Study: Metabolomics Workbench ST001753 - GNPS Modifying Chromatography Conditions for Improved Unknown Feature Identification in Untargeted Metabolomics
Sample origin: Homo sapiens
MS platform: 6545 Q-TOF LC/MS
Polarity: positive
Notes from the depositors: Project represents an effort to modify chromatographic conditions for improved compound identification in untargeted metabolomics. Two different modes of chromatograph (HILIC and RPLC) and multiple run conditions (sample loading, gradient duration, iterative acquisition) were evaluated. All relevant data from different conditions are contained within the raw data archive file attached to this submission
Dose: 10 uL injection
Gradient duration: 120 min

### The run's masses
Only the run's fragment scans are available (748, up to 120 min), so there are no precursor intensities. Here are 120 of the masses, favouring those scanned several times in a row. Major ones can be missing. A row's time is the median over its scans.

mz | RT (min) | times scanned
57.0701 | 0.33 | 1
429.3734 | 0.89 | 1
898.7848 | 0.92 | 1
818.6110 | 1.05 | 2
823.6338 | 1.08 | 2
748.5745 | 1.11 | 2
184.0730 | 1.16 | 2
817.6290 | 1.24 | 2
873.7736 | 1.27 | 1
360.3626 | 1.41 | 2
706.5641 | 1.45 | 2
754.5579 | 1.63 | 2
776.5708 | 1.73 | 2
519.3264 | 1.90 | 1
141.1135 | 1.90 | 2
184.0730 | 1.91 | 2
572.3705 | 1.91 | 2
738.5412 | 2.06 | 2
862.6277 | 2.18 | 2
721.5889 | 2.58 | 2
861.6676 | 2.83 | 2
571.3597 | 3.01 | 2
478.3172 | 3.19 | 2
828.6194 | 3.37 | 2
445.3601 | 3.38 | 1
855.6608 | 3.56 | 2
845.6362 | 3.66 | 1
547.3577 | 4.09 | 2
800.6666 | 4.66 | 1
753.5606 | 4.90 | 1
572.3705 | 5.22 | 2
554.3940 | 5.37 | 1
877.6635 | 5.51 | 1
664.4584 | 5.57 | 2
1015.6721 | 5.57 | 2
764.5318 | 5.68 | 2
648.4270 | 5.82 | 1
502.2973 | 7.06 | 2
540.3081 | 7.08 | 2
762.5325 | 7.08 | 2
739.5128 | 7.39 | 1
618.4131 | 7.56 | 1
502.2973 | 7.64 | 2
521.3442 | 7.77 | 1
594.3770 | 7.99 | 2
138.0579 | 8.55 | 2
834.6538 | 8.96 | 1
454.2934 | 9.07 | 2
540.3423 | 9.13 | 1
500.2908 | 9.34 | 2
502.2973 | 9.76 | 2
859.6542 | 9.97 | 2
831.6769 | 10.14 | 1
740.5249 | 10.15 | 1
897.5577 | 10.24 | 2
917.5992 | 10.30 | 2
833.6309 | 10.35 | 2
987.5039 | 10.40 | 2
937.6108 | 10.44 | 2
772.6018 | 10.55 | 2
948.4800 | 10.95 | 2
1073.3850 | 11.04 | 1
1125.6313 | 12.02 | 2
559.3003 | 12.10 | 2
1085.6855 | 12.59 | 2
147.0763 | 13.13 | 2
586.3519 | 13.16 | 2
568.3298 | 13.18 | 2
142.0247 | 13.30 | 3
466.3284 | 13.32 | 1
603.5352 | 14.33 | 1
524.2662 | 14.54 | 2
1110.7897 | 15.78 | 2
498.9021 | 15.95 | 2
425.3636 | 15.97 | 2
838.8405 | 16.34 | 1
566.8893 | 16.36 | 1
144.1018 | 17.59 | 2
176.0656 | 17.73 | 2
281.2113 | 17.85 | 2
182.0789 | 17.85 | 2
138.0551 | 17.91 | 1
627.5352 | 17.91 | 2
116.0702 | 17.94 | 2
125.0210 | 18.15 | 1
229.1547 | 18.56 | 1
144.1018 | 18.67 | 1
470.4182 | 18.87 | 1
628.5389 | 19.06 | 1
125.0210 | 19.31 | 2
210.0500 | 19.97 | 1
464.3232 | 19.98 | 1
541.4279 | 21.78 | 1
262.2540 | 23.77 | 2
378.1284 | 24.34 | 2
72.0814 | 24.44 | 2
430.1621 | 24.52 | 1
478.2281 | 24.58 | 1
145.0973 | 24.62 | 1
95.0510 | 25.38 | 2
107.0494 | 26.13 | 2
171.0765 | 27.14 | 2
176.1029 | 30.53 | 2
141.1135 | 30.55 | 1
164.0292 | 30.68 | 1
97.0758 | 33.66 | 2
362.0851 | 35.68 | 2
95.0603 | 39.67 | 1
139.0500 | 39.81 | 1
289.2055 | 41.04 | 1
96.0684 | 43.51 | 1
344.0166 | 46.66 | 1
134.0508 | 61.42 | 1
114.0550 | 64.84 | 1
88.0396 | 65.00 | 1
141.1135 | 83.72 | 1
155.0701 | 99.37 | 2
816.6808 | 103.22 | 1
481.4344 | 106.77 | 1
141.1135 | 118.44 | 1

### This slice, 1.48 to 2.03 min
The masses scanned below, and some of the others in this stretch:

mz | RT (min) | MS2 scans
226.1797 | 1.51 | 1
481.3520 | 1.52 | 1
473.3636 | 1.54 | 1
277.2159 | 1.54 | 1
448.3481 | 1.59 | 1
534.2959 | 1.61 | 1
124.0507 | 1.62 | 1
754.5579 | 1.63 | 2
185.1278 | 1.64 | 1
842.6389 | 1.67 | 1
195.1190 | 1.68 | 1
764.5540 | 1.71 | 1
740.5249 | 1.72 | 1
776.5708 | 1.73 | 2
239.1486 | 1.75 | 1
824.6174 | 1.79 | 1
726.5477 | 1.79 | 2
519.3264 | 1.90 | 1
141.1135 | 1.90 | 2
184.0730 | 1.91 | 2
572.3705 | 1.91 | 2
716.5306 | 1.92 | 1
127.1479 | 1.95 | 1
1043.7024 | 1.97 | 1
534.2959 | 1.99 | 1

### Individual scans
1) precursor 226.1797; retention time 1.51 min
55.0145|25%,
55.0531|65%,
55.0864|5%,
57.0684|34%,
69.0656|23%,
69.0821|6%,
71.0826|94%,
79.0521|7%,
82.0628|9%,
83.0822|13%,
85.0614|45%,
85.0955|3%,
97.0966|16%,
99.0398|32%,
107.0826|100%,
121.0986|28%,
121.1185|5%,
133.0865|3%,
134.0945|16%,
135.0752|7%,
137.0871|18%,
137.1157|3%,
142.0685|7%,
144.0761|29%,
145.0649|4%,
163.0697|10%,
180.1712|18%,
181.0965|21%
Best ion formula, uncertain: C13H24NO2+. Much of the strong signal is not assigned to this ion.

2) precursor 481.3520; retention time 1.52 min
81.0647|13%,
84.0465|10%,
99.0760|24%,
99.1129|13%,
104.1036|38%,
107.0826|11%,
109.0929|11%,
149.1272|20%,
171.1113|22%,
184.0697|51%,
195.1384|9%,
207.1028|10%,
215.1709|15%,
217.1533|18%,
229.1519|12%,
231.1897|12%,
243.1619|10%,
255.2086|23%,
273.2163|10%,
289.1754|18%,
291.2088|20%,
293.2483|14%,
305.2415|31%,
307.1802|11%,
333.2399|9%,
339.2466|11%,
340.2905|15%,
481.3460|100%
Low-mass fragments fit 149.1272 C6H17N2O2+. Formula: undetermined. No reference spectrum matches.

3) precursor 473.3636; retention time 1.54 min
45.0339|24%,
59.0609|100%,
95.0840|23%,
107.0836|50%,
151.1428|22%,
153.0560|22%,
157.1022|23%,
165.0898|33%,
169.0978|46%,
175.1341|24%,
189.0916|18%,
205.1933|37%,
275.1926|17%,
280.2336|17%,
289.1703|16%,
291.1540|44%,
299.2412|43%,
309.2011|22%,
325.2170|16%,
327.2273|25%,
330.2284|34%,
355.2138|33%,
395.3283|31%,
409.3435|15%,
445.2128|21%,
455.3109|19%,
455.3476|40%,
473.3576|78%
Best ion formula, uncertain: C30H49O4+. Much of the strong signal is not assigned to this ion.

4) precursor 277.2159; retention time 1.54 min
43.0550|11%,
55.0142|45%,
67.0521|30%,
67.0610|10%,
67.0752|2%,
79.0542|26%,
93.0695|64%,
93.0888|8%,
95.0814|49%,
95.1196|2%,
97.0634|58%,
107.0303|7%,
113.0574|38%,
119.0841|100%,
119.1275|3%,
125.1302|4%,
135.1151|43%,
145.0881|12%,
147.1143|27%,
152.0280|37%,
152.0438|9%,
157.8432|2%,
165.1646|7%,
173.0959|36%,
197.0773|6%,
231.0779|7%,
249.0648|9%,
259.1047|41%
Ion C18H29O2+, likely [M+H]+ of C18H28O2; structure open. Much of the strong signal is not assigned to this ion.

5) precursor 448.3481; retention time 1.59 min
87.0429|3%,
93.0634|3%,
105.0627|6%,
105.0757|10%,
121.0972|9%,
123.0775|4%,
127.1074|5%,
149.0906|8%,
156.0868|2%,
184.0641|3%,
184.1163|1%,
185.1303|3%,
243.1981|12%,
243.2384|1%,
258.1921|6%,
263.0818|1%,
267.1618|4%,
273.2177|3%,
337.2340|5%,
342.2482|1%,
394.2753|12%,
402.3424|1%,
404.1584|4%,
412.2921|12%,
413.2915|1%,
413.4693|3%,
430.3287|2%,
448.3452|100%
Low-mass fragments fit 149.0906 C5H13N2O3+, 87.0429 C4H7O2+. Formula: undetermined. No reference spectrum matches.

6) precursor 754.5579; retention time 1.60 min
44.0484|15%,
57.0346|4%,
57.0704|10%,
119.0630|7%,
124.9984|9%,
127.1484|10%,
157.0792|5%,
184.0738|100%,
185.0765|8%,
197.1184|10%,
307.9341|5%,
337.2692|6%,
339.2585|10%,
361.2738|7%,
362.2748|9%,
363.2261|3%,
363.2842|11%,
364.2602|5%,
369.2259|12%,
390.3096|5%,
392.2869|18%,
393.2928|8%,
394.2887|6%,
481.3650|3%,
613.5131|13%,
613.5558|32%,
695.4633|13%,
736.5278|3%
Low-mass fragments fit 127.1484 C9H19+, 57.0704 C4H9+, 44.0484 C2H6N+. Formula: undetermined. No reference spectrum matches.

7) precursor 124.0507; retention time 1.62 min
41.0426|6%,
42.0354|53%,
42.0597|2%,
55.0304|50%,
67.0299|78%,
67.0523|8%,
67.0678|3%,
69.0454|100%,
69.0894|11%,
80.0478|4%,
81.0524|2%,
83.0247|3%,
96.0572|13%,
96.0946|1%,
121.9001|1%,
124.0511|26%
Ion C5H6N3O+, likely [M+H]+ of C5H5N3O; structure open.
Peak assignments:
  42.0354 C2H4N+ (C3H2N2O lost)
  55.0304 C2H3N2+ (C3H3NO lost)
  67.0299 C3H3N2+ (C2H3NO lost)
  69.0454 C3H5N2+ (C2HNO lost)
  96.0572 C4H6N3+ (CO lost)
  124.0511 C5H6N3O+ (precursor)

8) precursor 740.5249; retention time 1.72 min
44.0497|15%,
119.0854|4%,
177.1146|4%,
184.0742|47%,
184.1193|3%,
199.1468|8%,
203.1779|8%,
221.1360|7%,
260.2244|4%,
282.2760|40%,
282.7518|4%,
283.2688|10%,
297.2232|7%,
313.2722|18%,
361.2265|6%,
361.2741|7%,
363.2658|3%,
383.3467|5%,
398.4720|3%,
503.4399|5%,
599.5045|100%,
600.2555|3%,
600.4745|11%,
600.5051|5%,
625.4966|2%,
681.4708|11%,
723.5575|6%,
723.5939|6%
Composition C41H75NO8P+; not identified further. Class: Glycerophospholipids.
Peak assignments:
  44.0497 C2H6N+
  199.1468 C15H19+
  203.1779 C15H23+
  260.2244 C14H30NO3+
  297.2232 C21H29O+
  313.2722 C19H37O3+
  361.2741 C23H37O3+
  599.5045 C39H67O4+ (C2H8NO4P lost)
  600.4745 C34H67NO5P+ (C7H8O3 lost)

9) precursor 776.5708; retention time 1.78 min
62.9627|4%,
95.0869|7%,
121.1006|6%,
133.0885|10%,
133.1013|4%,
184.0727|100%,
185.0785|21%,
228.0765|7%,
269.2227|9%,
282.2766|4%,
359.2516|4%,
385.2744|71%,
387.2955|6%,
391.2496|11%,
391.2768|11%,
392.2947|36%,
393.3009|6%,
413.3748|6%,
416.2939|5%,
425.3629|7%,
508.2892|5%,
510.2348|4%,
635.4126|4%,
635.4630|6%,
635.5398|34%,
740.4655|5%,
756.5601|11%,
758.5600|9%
Losses from the precursor: HF to 756.5601. Low-mass fragments fit 95.0869 C7H11+. Formula: undetermined. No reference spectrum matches.

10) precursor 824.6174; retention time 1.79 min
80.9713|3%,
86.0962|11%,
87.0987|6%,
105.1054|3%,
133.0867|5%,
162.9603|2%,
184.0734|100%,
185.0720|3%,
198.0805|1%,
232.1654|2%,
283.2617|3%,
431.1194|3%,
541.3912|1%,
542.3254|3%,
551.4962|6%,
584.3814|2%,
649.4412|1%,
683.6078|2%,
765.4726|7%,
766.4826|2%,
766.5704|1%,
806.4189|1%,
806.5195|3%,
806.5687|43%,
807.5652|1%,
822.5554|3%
Formula only (level 4): ion C47H87NO8P+; adduct uncertain.
Peak assignments:
  86.0962 C5H12N+
  184.0734 C5H15NO4P+

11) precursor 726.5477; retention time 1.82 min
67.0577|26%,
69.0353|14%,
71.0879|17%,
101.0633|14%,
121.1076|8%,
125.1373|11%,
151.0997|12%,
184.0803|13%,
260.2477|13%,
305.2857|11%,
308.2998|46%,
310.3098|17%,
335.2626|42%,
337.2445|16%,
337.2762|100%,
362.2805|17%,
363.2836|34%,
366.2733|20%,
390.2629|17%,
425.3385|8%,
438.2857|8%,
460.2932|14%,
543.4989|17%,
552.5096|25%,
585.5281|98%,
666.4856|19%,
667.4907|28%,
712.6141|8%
Tentatively the lipid PE O-36:4 (C41H76NO7P, [M+H]+).
Peak assignments:
  305.2857 C21H37O+
  310.3098 C20H40NO+
  337.2762 C21H37O3+
  362.2805 C19H41NO3P+
  390.2629 C23H36NO4+
  425.3385 C22H50O5P+
  552.5096 C38H66NO+
  585.5281 C39H69O3+ (C2H8NO4P lost)
  666.4856 C38H69NO6P+ (C3H8O lost)

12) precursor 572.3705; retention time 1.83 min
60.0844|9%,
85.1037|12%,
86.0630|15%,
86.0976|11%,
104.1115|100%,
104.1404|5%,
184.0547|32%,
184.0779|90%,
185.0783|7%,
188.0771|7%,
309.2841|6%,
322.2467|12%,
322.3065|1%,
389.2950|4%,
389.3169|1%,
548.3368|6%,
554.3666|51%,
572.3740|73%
Composition C30H55NO7P+; not identified further. A better scan would help confirm this. Much of the strong signal is not assigned to this ion.

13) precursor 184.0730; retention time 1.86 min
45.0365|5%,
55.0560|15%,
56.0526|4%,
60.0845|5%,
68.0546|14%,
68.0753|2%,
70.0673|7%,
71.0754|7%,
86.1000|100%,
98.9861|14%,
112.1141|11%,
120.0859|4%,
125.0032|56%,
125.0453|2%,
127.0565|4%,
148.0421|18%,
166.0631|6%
Composition C5H15NO4P+; not identified further. A better scan would help confirm this. Much of the strong signal is not assigned to this ion.

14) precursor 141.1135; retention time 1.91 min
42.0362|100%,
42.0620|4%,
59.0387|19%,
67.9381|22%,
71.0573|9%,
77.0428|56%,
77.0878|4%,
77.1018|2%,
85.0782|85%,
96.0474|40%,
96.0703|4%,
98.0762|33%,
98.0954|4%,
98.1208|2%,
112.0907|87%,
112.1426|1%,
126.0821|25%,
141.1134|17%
Ion C6H13N4+, likely [M+H]+ of C6H12N4; structure open. Much of the strong signal is not assigned to this ion.

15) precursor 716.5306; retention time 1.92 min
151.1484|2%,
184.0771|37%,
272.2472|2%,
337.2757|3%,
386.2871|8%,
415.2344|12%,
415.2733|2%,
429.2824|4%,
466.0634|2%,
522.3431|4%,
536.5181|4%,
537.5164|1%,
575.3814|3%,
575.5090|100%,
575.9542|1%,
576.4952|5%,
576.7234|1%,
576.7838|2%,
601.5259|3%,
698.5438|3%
Losses from the precursor: C2H8NO4P to 575.5090. Tentative formulas, best first: C39H74NO10+, score 0.13. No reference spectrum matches.

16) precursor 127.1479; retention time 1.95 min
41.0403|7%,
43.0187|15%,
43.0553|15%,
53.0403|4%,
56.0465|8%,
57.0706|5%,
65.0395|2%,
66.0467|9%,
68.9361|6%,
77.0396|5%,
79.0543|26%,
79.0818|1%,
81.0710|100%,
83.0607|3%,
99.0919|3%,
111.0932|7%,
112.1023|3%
Composition C9H19+; not identified further. Much of the strong signal is not assigned to this ion.

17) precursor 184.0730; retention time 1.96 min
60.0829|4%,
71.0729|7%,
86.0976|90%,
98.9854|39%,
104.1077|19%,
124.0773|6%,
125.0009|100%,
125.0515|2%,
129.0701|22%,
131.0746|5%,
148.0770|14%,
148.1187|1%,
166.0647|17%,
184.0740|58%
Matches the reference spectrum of Phosphocholine. Formula C5H15NO4P, ion [M]+, structure C[N+](C)(C)CCOP(=O)(O)O. (Organic nitrogen compounds > Organonitrogen compounds).
Peak assignments:
  86.0976 C5H12N+ (H3PO4 lost)
  98.9854 H4O4P+ (C5H11N lost)
  104.1077 C5H14NO+ choline
  125.0009 C2H6O4P+ (C3H9N lost)
  166.0647 C5H13NO3P+ (H2O lost)
  184.0740 C5H15NO4P+ (precursor)

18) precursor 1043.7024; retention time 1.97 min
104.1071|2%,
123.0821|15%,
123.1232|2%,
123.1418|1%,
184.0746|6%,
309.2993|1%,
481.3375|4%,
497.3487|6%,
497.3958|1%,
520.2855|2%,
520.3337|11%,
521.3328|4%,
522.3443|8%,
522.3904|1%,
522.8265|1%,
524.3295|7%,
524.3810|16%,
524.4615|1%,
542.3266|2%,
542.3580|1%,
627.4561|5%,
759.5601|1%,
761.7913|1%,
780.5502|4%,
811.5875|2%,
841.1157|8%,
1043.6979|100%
Best ion formula, uncertain: C52H105N2O14P2+. Another ion of the same compound would help confirm this.

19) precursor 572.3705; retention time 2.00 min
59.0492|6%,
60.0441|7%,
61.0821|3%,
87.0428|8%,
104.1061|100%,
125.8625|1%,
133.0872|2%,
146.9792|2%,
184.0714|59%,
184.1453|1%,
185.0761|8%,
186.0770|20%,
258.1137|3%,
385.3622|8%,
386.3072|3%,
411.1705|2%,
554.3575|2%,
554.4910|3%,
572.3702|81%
Lipid: LPC 22:4 (C30H54NO7P, [M+H]+).
Peak assignments:
  59.0492 C3H7O+
  60.0441 C2H6NO+
  87.0428 C4H7O2+
  104.1061 C5H14NO+
  186.0770 C8H12NO4+
  572.3702 C30H55NO7P+ (precursor)

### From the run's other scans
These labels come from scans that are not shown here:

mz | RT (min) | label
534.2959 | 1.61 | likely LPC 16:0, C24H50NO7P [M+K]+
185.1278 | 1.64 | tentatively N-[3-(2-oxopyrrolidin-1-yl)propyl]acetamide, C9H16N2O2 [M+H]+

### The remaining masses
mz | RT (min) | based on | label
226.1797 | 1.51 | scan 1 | tentatively C13H24NO2+ (the spectrum may be mixed)
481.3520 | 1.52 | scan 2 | unassigned
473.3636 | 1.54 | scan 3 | tentatively C30H49O4+ (the spectrum may be mixed)
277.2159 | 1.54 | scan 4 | probably C18H28O2 [M+H]+ (the spectrum may be mixed)
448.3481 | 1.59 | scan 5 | unassigned
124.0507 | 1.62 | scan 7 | probably C5H5N3O [M+H]+
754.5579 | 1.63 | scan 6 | unassigned
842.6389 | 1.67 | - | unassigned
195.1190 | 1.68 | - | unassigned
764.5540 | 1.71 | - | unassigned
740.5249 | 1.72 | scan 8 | C41H75NO8P+
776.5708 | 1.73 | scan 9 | unassigned
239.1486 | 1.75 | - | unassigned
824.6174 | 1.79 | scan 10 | C47H87NO8P+
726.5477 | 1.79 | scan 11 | tentatively PE O-36:4, C41H76NO7P [M+H]+
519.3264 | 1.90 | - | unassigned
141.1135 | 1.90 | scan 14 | probably C6H12N4 [M+H]+ (the spectrum may be mixed)
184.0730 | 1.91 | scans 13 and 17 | putatively Phosphocholine, C5H15NO4P [M]+
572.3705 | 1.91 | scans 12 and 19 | LPC 22:4, C30H54NO7P [M+H]+
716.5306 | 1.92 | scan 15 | unassigned
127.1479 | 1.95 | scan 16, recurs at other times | probably C9H19+ (the spectrum may be mixed) (perhaps background, or a peak's tail)
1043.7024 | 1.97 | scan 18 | tentatively C52H105N2O14P2+
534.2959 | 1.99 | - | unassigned